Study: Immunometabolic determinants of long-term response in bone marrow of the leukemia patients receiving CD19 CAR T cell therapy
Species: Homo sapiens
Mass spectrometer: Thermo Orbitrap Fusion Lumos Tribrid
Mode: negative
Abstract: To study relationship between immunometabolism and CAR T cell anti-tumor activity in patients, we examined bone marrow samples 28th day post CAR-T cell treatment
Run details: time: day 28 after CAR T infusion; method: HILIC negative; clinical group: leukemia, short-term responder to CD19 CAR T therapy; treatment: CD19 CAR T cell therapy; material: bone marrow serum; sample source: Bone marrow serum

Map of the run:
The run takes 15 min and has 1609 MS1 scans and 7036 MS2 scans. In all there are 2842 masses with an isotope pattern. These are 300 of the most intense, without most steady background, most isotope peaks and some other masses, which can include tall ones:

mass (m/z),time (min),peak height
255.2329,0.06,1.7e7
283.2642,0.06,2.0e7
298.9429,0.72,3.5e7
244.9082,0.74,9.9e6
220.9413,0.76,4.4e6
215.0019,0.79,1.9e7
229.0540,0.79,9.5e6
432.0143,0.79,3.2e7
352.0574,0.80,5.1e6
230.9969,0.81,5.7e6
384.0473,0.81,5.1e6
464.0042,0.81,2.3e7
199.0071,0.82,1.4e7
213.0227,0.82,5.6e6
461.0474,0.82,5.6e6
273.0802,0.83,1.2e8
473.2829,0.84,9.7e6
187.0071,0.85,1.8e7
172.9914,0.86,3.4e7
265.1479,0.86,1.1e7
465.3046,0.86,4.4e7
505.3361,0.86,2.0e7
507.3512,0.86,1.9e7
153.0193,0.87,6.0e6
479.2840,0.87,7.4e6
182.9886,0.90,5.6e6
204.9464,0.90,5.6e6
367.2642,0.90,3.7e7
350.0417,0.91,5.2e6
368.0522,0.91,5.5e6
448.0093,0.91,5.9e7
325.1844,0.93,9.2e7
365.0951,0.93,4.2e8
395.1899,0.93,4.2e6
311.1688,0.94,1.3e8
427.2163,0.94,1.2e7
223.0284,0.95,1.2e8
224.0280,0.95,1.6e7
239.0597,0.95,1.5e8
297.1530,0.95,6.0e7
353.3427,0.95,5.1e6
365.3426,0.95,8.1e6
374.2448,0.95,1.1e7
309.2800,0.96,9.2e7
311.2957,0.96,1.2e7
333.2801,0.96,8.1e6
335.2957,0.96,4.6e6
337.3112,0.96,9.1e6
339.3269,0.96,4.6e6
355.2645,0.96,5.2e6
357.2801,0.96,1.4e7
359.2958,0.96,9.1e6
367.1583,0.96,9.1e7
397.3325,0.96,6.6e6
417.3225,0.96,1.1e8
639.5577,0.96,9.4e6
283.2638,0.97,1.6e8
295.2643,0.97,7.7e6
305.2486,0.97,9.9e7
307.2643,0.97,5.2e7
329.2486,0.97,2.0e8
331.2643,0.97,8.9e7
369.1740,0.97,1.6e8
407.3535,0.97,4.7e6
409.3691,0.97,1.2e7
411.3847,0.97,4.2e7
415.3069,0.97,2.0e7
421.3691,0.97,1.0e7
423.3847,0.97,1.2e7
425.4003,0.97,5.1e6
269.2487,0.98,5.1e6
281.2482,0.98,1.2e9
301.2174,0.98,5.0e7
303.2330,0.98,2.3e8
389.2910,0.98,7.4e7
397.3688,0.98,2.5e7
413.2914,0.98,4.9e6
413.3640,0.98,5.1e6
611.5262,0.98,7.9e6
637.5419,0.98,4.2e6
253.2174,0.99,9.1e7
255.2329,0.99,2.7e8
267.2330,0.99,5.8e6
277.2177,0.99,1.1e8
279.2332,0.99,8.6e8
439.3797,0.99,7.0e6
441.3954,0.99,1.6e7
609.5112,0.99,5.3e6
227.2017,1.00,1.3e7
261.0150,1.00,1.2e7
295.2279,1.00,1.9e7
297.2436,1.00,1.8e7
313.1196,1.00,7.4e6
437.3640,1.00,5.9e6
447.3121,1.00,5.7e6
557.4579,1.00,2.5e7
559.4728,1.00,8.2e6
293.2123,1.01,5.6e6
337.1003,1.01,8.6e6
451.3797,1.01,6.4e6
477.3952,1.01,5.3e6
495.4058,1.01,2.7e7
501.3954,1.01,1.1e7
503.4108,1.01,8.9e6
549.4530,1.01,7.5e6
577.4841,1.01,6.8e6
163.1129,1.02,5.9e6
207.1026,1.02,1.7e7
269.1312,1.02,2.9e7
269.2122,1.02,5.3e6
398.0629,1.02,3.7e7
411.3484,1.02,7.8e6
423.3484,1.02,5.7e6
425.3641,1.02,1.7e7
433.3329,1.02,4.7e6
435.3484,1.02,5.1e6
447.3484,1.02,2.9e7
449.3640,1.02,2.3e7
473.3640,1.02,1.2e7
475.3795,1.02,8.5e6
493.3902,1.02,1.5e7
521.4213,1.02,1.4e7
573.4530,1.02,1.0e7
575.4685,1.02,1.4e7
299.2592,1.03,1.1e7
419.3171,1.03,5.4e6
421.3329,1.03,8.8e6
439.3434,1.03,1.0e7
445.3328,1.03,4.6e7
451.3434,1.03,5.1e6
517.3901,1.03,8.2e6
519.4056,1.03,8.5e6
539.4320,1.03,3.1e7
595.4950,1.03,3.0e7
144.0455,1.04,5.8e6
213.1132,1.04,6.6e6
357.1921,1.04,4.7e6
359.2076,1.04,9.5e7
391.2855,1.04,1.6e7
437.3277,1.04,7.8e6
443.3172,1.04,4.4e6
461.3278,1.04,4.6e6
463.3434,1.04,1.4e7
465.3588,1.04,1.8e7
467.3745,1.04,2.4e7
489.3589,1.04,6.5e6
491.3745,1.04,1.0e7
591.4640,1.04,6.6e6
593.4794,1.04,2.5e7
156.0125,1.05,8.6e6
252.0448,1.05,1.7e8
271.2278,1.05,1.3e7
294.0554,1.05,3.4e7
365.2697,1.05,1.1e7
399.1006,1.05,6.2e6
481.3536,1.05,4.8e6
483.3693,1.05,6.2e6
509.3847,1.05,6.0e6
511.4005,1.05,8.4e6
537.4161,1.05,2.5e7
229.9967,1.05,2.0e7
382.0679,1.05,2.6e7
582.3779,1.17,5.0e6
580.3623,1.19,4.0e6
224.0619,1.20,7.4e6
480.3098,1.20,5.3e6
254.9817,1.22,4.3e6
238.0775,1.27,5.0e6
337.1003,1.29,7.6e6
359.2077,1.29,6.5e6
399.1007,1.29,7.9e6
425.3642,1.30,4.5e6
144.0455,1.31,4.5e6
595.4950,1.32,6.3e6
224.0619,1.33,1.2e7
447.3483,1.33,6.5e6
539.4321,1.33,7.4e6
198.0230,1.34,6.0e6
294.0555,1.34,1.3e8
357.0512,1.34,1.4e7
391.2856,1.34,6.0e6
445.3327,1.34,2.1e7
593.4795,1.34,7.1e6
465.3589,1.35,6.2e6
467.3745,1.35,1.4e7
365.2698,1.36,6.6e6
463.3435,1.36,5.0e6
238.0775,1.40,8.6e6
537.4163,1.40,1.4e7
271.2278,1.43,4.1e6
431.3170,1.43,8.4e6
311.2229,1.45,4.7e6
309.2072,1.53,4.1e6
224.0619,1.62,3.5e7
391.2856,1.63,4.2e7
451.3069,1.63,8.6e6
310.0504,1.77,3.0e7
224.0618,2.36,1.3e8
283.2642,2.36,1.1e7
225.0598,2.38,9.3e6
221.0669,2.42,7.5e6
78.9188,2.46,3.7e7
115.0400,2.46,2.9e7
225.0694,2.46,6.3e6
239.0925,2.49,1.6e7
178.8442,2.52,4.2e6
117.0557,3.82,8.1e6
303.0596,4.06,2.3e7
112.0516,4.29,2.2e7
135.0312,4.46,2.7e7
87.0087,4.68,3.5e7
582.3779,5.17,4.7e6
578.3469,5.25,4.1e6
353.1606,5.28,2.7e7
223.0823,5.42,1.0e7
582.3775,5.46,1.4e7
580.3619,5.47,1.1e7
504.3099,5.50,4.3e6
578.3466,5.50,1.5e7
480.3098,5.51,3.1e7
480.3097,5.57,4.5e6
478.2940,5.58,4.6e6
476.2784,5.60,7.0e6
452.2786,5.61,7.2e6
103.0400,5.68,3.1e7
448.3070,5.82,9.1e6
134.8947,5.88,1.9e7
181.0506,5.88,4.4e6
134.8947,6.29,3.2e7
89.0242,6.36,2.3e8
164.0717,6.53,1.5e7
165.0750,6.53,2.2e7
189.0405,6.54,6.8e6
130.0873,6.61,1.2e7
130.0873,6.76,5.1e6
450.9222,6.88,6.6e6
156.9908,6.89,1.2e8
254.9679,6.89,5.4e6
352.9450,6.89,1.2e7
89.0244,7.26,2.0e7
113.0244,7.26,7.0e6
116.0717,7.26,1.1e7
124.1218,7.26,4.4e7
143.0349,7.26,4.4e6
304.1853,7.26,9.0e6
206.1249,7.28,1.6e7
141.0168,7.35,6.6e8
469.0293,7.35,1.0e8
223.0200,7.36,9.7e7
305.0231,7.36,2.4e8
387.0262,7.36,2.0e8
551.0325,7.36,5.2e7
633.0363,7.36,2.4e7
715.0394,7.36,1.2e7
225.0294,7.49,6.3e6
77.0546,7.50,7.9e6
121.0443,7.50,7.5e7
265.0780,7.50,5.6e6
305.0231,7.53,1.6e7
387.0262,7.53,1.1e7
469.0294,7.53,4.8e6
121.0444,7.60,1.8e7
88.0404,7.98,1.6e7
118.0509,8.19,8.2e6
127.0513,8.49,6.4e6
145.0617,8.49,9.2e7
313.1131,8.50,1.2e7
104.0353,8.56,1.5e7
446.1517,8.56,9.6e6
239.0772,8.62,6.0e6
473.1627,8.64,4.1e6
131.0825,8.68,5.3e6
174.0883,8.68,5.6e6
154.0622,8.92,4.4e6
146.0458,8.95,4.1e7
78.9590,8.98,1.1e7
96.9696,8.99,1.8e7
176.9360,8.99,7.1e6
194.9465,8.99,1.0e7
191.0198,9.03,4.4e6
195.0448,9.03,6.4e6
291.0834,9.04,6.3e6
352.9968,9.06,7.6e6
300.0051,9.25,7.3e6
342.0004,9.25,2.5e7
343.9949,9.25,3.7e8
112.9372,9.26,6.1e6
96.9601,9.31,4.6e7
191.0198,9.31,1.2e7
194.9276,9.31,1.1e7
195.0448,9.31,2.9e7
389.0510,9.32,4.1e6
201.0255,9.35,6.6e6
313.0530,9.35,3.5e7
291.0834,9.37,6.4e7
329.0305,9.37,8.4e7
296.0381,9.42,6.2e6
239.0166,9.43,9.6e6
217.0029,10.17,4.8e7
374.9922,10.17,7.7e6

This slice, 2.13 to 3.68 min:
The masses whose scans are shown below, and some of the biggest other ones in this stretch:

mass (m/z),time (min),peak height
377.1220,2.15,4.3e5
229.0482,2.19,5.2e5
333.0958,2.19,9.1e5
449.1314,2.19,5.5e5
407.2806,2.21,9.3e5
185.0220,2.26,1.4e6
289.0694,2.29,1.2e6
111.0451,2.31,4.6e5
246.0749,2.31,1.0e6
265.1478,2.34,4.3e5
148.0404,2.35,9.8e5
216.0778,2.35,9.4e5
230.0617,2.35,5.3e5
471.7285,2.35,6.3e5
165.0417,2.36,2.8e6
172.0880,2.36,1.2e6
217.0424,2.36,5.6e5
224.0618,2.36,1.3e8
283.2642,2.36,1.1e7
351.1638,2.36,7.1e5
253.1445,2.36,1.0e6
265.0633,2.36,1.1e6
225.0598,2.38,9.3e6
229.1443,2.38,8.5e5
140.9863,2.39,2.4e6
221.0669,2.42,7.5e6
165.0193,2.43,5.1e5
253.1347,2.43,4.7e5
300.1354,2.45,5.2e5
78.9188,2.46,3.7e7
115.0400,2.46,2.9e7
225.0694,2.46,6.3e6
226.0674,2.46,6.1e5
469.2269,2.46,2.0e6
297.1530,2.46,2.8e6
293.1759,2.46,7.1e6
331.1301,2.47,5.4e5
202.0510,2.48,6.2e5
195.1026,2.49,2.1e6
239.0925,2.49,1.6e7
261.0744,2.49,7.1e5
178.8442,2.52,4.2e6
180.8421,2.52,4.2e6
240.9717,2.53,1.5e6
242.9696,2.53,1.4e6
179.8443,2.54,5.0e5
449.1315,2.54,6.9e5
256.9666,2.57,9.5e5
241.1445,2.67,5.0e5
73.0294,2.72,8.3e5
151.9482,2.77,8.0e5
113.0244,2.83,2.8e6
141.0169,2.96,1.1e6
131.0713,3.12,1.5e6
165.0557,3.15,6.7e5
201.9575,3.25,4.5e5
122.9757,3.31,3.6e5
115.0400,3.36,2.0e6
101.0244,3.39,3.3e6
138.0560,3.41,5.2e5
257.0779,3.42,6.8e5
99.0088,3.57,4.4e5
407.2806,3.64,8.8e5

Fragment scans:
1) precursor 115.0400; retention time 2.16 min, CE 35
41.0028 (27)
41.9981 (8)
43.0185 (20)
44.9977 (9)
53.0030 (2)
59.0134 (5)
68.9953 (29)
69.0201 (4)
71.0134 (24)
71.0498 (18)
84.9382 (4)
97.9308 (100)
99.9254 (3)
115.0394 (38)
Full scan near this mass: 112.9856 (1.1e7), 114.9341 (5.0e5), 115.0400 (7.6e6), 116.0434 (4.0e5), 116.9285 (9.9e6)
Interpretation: The ion is C5H7O3-.

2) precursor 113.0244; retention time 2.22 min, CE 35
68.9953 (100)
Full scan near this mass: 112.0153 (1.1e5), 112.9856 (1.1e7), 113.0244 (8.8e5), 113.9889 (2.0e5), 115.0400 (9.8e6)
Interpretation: C5H5O3-; most likely C5H6O3 as [M-H]-. No structure assigned. Some main peaks are unassigned, so the spectrum may be mixed. The spectrum may be mixed.

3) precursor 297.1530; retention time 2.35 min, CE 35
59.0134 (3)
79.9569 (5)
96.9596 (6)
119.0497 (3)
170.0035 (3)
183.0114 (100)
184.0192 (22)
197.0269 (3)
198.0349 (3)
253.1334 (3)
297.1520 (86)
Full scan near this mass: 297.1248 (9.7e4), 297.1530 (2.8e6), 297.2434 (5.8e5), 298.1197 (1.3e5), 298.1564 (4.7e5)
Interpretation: C16H25O3S-; most likely C16H26O3S as [M-H]-. No structure assigned. Estimated probability 0.99.
Chance of each structure for C16H26O3S [M-H]-: 4-decan-3-ylbenzenesulfonic acid, CCCCCCCC(CC)c1ccc(S(=O)(=O)O)cc1: 0.12; 4-decan-2-ylbenzenesulfonic acid, CCCCCCCCC(C)c1ccc(S(=O)(=O)O)cc1: 0.07; 4-decylbenzenesulfonic acid, CCCCCCCCCCc1ccc(S(=O)(=O)O)cc1: 0.05; 4-decan-5-ylbenzenesulfonic acid, CCCCCC(CCCC)c1ccc(S(=O)(=O)O)cc1: 0.04; C10-LAS, CCCCCCC(CCC)c1ccc(S(=O)(=O)O)cc1: 0.04; something else: 0.68
Peak formulas, by exact mass: 297.1520 = C16H25O3S- precursor; 184.0192 = C8H8O3S-•; 183.0114 = C8H7O3S-

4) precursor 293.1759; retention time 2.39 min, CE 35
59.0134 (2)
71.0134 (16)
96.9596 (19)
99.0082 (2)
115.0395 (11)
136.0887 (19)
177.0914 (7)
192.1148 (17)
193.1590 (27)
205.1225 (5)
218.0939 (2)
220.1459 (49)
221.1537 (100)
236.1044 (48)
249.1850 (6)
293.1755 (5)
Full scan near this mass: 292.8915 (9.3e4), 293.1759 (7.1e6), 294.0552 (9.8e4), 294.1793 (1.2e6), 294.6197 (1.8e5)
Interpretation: [M-H]- of C17H26O4; probably CC(C)(C)C1=CC(O)(CCC(=O)O)C=C(C(C)(C)C)C1=O or a near isomer. Estimated probability 0.83. Likely class: Prenol lipids.
Chance of each structure for C17H26O4 [M-H]-: CC(C)(C)C1=CC(O)(CCC(=O)O)C=C(C(C)(C)C)C1=O: 0.48; something else: 0.52
Peak formulas, by exact mass: 293.1755 = C17H25O4- precursor; 249.1850 = C16H25O2- (CO2 lost); 236.1044 = C13H16O4-•; 221.1537 = C14H21O2- (C3H4O2 lost); 220.1459 = C14H20O2-•; 205.1225 = C13H17O2- (C4H8O2 lost); 193.1590 = C13H21O-; 192.1148 = C12H16O2-•; 177.0914 = C11H13O2-; 136.0887 = C9H12O-•; 115.0395 = C5H7O3-; 71.0134 = C3H3O2-

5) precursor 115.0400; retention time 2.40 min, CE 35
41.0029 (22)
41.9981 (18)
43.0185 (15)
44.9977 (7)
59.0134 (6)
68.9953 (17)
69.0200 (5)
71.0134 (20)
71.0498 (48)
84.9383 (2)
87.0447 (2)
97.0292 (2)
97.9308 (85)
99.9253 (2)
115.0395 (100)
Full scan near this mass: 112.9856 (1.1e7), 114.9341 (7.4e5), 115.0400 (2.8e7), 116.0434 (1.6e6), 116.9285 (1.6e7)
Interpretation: The ion is C5H7O3-.

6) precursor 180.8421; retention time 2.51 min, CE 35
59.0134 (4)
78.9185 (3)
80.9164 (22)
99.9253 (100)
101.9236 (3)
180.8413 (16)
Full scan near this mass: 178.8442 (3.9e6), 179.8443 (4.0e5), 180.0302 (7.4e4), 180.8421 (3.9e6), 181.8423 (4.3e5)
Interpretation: Reads as inorganic or metal-containing ion. Estimated probability 0.80.

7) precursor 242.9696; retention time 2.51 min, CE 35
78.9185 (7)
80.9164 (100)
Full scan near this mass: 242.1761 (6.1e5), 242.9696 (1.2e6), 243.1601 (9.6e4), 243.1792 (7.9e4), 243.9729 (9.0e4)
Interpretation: Reads as inorganic or metal-containing ion. Estimated probability 0.80.

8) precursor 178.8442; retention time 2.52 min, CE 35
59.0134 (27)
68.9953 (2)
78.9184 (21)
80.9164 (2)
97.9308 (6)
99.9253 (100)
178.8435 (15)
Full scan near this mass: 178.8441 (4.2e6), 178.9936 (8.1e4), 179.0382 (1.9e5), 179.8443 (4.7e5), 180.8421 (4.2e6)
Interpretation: Reads as inorganic or metal-containing ion. Estimated probability 0.80.

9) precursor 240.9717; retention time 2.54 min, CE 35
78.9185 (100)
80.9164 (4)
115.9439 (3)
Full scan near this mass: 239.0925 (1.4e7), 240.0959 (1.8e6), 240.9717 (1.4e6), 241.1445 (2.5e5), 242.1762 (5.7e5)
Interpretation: C6H10BrO5-; most likely C6H11BrO5 as [M-H]-. No structure assigned. Estimated probability 0.71.
Chance of each structure for C6H11BrO5 [M-H]-: 6-(bromomethyl)oxane-2,3,4,5-tetrol, OC1OC(CBr)C(O)C(O)C1O: 0.06; 5-bromo-6-(hydroxymethyl)oxane-2,3,4-triol, OCC1OC(O)C(O)C(O)C1Br: 0.04; 4-bromo-6-(hydroxymethyl)oxane-2,3,5-triol, OCC1OC(O)C(O)C(Br)C1O: 0.04; something else: 0.86
Peak formulas, by exact mass: 78.9185 = Br-

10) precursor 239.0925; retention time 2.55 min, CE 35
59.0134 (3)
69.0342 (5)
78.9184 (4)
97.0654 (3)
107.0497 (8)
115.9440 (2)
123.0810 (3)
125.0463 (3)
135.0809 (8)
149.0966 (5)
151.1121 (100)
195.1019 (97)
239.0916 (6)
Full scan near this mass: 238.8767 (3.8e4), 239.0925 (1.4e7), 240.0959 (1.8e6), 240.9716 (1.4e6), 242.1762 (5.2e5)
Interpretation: [M-H]-, C12H16O5, CCCc1oc(CCC(=O)O)c(C(=O)O)c1C, CMPF [level 2].
Peak formulas, by exact mass: 239.0916 = C12H15O5- precursor; 195.1019 = C11H15O3- (CO2 lost); 151.1121 = C10H15O- (C2O4 lost); 149.0966 = C10H13O- (C2H2O4 lost); 135.0809 = C9H11O-; 107.0497 = C7H7O-

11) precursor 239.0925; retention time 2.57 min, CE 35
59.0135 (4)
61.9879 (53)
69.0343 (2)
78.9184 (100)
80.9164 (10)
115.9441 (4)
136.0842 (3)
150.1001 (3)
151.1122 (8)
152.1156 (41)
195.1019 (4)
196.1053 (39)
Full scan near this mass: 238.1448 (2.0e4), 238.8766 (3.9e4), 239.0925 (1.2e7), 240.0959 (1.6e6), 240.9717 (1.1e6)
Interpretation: The ion is C12H15O5-. Some main peaks are unassigned, so the spectrum may be mixed.

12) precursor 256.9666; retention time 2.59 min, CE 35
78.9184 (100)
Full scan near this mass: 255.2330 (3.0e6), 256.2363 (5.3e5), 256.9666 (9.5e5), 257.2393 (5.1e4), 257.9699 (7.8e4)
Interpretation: Ion formula probably C6H10BrO6-. Estimated probability 0.68.
Chance of each structure: 3-bromo-5-(hydroxymethyl)oxolane-2,4-diol, OCC1OC(O)C(Br)C1O as [M+HCOO]-: 0.09; 5-bromo-2,3,4-trihydroxypentanal, O=CC(O)C(O)C(O)CBr as [M+HCOO]-: 0.05; 5-bromooxane-2,3,4-triol, OC1OCC(Br)C(O)C1O as [M+HCOO]-: 0.04; 2,3,4,5,6-pentahydroxyhexanoyl bromide, O=C(Br)C(O)C(O)C(O)C(O)CO as [M-H]-: 0.04; something else: 0.78
Peak formulas, by exact mass: 78.9184 = Br-

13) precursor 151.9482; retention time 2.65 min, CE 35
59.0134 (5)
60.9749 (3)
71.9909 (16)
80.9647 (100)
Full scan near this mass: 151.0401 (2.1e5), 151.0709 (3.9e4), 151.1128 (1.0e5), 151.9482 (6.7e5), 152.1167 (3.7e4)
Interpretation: C2H2NO3S2-; most likely C2H3NO3S2 as [M-H]-. No structure assigned. Estimated probability 0.95.
Chance of each structure for C2H3NO3S2 [M-H]-: cyano(sulfosulfanyl)methane, N#CCSS(=O)(=O)O: 0.45; something else: 0.55
Peak formulas, by exact mass: 80.9647 = HO3S- (C2HNS lost); 71.9909 = C2H2NS- (SO3 lost)

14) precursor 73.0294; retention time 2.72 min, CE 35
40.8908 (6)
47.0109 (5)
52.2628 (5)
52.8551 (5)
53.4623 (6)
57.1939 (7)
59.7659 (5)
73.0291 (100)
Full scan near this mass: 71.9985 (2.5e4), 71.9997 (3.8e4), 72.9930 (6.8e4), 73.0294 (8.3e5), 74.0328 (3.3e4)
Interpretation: The ion is C3H5O2-. A better scan would help confirm this.

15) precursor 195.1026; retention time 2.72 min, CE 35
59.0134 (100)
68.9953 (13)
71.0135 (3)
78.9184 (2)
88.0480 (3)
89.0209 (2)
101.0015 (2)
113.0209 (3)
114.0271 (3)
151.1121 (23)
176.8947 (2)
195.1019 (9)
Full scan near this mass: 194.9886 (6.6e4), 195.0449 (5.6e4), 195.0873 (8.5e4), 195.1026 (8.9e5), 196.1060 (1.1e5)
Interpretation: Elutes with scan 10, which has this ion among its fragments, so it may be a piece formed before the scan. From this scan alone: The ion is C11H15O3-. Possibly formed in the source. Estimated probability 1.00.
Peak formulas, by exact mass: 195.1019 = C11H15O3- precursor; 151.1121 = C10H15O- (CO2 lost); 59.0134 = C2H3O2-

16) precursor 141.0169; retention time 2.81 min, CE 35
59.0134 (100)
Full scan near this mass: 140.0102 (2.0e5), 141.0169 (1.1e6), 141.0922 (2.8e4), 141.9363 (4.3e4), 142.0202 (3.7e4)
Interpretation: The ion is C4H6NaO4-. This ion alone may not settle the call. Estimated probability 0.92.
Peak formulas, by exact mass: 59.0134 = C2H3O2- (C2H3NaO2 lost)

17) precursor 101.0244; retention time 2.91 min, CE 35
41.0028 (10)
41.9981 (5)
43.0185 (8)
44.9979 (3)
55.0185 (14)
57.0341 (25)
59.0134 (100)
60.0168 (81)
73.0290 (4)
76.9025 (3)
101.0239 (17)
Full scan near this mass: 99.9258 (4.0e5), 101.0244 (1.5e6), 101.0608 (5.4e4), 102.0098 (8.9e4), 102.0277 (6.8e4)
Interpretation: The ion is C4H5O3-. Estimated probability 1.00.
Peak formulas, by exact mass: 101.0239 = C4H5O3- precursor; 59.0134 = C2H3O2- (C2H2O lost); 57.0341 = C3H5O- (CO2 lost); 55.0185 = C3H3O- (CH2O2 lost); 43.0185 = C2H3O- (C2H2O2 lost); 41.0028 = C2HO- (C2H4O2 lost)

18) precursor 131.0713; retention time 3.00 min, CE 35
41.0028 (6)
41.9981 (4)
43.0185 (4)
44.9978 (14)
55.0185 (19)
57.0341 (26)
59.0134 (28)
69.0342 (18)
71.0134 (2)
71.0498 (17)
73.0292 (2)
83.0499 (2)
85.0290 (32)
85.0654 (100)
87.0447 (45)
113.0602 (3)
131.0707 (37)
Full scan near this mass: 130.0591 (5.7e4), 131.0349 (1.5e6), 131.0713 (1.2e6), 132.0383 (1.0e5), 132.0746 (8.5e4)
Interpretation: The ion is C6H11O3-. Estimated probability 1.00.
Peak formulas, by exact mass: 131.0707 = C6H11O3- precursor; 87.0447 = C4H7O2- (C2H4O lost); 85.0654 = C5H9O- (CH2O2 lost); 85.0290 = C4H5O2- (C2H6O lost); 71.0498 = C4H7O- (C2H4O2 lost); 69.0342 = C4H5O- (C2H6O2 lost); 59.0134 = C2H3O2- (C4H8O lost); 57.0341 = C3H5O- (C3H6O2 lost); 55.0185 = C3H3O- (C3H8O2 lost); 44.9978 = CHO2- (C5H10O lost); 41.0028 = C2HO- (C4H10O2 lost)

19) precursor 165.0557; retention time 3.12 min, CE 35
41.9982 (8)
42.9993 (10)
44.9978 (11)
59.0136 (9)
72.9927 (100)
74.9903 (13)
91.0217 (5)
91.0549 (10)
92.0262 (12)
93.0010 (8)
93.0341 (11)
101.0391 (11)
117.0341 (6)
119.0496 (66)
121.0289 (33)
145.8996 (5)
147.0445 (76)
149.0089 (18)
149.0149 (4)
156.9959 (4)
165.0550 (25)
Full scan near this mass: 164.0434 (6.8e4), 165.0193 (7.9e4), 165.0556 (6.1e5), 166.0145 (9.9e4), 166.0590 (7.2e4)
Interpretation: Formula C9H10O3, ion [M-H]-. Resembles 3-phenyllactic acid (O=C(O)C(O)Cc1ccccc1) but not peak for peak; possibly an isomer.
Peak formulas, by exact mass: 165.0550 = C9H9O3- precursor; 147.0445 = C9H7O2- (H2O lost); 119.0496 = C8H7O- (CH2O2 lost); 117.0341 = C8H5O- (CH4O2 lost); 101.0391 = C8H5- (CH2O2 + H2O lost); 91.0549 = C7H7- (C2H2O3 lost); 72.9927 = C2HO3- (C7H8 lost); 44.9978 = CHO2-

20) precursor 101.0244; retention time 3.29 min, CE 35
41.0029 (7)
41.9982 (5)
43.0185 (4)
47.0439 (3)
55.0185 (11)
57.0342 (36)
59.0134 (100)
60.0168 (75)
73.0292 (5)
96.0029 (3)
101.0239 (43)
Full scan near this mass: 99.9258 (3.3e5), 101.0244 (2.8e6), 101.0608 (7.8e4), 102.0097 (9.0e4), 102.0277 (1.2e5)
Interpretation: The ion is C4H5O3-. Estimated probability 1.00.
Peak formulas, by exact mass: 101.0239 = C4H5O3- precursor; 73.0292 = C3H5O2- (CO lost); 59.0134 = C2H3O2- (C2H2O lost); 57.0342 = C3H5O- (CO2 lost); 55.0185 = C3H3O- (CH2O2 lost); 41.0029 = C2HO- (C2H4O2 lost)

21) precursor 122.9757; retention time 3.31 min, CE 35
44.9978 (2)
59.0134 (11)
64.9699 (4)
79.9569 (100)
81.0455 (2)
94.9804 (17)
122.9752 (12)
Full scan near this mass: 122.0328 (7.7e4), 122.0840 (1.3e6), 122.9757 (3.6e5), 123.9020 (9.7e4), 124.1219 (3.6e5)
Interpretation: C2H3O4S-; most likely C2H4O4S as [M-H]-. No structure assigned. Estimated probability 1.00. Likely class: Organic sulfonic acids and derivatives.
Chance of each structure for C2H4O4S [M-H]-: Sulfoacetaldehyde, O=CCS(=O)(=O)O: 0.48; oxirane-2-sulfonic acid, O=S(=O)(O)C1CO1: 0.04; something else: 0.48
Peak formulas, by exact mass: 122.9752 = C2H3O4S- precursor; 94.9804 = CH3O3S- (CO lost); 59.0134 = C2H3O2- (O2S lost)

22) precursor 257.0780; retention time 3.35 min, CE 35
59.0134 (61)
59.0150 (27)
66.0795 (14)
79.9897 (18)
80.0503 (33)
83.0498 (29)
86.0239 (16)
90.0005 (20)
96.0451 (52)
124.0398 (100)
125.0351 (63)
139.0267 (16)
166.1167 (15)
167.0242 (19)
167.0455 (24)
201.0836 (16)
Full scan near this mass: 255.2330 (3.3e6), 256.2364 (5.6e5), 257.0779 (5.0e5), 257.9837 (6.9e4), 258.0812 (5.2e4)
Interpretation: [M-H]- of C10H14N2O6; a weak lead is 5-Methyluridine, Cc1cn(C2OC(CO)C(O)C2O)c(=O)[nH]c1=O or something close to it. Estimated probability 0.52. Likely class: Pyrimidine nucleosides.
Chance of each structure for C10H14N2O6 [M-H]-: 5-Methyluridine, Cc1cn(C2OC(CO)C(O)C2O)c(=O)[nH]c1=O: 0.30; Cc1cn(C2OCC(O)(CO)C2O)c(=O)[nH]c1=O: 0.04; something else: 0.66
Peak formulas, by exact mass: 167.0455 = C7H7N2O3- (C3H6O3 lost); 139.0267 = C6H5NO3-•; 125.0351 = C5H5N2O2-; 124.0398 = C6H6NO2-; 96.0451 = C5H6NO-; 86.0239 = C3H4NO2-; 83.0498 = C5H7O-; 80.0503 = C5H6N-; 79.9897 = C4O2-•; 59.0134 = C2H3O2-

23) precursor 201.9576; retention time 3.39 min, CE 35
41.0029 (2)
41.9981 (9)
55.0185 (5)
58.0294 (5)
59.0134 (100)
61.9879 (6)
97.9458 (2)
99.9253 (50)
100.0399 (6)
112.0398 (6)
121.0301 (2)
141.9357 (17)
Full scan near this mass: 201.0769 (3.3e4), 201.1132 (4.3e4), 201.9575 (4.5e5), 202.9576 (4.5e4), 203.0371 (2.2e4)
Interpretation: Precursor loses C2H4O2 to 141.9357.

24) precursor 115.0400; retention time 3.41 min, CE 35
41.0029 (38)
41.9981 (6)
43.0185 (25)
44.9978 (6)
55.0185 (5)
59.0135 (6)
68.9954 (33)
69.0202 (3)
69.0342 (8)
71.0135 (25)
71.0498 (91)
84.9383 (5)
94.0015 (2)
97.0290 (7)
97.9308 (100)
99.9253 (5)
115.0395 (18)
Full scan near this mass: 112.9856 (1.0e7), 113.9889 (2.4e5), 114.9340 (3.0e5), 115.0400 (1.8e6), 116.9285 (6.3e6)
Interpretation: The ion is C5H7O3-. Estimated probability 0.98.
Peak formulas, by exact mass: 115.0395 = C5H7O3- precursor; 97.0290 = C5H5O2- (H2O lost); 71.0498 = C4H7O- (CO2 lost); 71.0135 = C3H3O2- (C2H4O lost); 69.0342 = C4H5O- (CH2O2 lost); 59.0135 = C2H3O2- (C3H4O lost); 55.0185 = C3H3O- (C2H4O2 lost); 44.9978 = CHO2- (C4H6O lost); 43.0185 = C2H3O- (C3H4O2 lost); 41.0029 = C2HO- (C3H6O2 lost)

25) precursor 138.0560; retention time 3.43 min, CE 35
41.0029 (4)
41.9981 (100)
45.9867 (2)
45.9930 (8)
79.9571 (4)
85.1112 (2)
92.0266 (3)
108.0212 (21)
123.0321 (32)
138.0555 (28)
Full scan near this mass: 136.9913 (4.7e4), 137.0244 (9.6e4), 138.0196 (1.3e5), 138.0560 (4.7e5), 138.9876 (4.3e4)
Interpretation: C7H8NO2-; most likely C7H9NO2 as [M-H]-. No structure assigned. Estimated probability 0.95.
Chance of each structure for C7H9NO2 [M-H]-: CCC1=C(C)C(=O)NC1=O: 0.15; something else: 0.85
Peak formulas, by exact mass: 138.0555 = C7H8NO2- precursor; 123.0321 = C6H5NO2-•; 108.0212 = C6H4O2-•; 41.9981 = CNO- (C6H8O lost); 41.0029 = C2HO- (C5H7NO lost)

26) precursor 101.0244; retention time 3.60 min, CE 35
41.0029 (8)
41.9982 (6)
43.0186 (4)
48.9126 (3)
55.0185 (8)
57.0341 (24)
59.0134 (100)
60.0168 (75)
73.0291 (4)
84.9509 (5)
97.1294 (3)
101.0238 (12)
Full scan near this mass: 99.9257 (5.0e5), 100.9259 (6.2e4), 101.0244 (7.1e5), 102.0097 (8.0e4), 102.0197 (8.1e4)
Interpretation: The ion is C4H5O3-. Estimated probability 1.00.
Peak formulas, by exact mass: 101.0238 = C4H5O3- precursor; 73.0291 = C3H5O2- (CO lost); 59.0134 = C2H3O2- (C2H2O lost); 57.0341 = C3H5O- (CO2 lost); 55.0185 = C3H3O- (CH2O2 lost); 41.0029 = C2HO- (C2H4O2 lost)

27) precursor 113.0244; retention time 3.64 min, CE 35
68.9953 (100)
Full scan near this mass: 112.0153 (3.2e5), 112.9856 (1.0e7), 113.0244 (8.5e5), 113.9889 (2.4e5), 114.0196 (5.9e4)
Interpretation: The ion is C5H5O3-. Possibly formed in the source. Some main peaks are unassigned, so the spectrum may be mixed. The spectrum may be mixed.

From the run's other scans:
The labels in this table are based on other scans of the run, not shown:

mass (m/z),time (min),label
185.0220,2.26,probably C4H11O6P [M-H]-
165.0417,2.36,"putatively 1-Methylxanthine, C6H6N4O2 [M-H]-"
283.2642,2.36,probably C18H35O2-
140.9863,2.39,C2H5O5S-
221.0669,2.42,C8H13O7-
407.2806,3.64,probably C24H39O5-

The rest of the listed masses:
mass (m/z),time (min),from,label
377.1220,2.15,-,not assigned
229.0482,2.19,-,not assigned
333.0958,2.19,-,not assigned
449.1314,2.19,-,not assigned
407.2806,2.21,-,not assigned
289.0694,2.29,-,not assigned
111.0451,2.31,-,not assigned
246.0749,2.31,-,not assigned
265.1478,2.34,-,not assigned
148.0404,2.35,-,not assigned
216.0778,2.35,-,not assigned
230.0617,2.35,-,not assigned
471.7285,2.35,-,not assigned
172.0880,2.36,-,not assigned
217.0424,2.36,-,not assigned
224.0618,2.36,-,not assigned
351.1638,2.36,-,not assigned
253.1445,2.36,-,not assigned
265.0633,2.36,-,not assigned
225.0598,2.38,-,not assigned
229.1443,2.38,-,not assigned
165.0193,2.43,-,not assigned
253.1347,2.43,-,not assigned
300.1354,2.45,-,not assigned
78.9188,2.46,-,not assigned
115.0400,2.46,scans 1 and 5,probably C5H7O3-
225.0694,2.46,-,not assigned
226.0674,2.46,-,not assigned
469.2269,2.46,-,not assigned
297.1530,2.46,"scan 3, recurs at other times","probably C16H26O3S [M-H]- (perhaps background, or a peak's tail)"
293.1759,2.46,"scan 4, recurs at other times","likely CC(C)(C)C1=CC(O)(CCC(=O)O)C=C(C(C)(C)C)C1=O or an isomer, C17H26O4 [M-H]-, usually a lab contaminant (perhaps background, or a peak's tail)"
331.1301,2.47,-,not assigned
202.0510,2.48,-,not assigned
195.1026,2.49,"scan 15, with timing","C11H15O3-, probably an in-source fragment of the molecule that gives 239.0925 (putatively CMPF)"
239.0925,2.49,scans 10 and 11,"putatively CMPF, C12H16O5 [M-H]-"
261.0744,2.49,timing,probably [M+Na-2H]- of the molecule that gives 239.0925 (putatively CMPF)
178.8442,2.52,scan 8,probably an inorganic or metal-containing ion
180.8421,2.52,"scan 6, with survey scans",probably an isotope peak of 178.8442
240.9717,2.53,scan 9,probably C6H11BrO5 [M-H]-
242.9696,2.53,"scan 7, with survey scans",probably an isotope peak of 240.9717
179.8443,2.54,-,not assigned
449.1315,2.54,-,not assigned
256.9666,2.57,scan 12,tentatively C6H10BrO6-
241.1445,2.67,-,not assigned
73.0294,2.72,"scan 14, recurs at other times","probably C3H5O2- (perhaps background, or a peak's tail)"
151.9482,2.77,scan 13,probably C2H3NO3S2 [M-H]-
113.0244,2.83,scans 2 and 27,probably C5H6O3 [M-H]- (the spectrum may be mixed)
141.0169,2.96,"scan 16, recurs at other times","probably C4H6NaO4- (perhaps background, or a peak's tail)"
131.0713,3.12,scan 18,C6H11O3-
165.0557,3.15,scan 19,"tentatively 3-phenyllactic acid or an isomer, C9H10O3 [M-H]-"
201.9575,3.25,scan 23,not assigned
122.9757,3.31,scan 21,probably C2H4O4S [M-H]-
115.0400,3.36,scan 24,C5H7O3-
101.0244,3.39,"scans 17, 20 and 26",C4H5O3-
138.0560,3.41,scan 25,probably C7H9NO2 [M-H]-
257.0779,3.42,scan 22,"tentatively 5-Methyluridine or an isomer, C10H14N2O6 [M-H]-"
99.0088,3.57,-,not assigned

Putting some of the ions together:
- At 2.49 min, 3 masses probably come from one molecule, putatively CMPF (C12H16O5): 239.0925 [M-H]-, 261.0744 [M+Na-2H]- and 195.1026 fragment.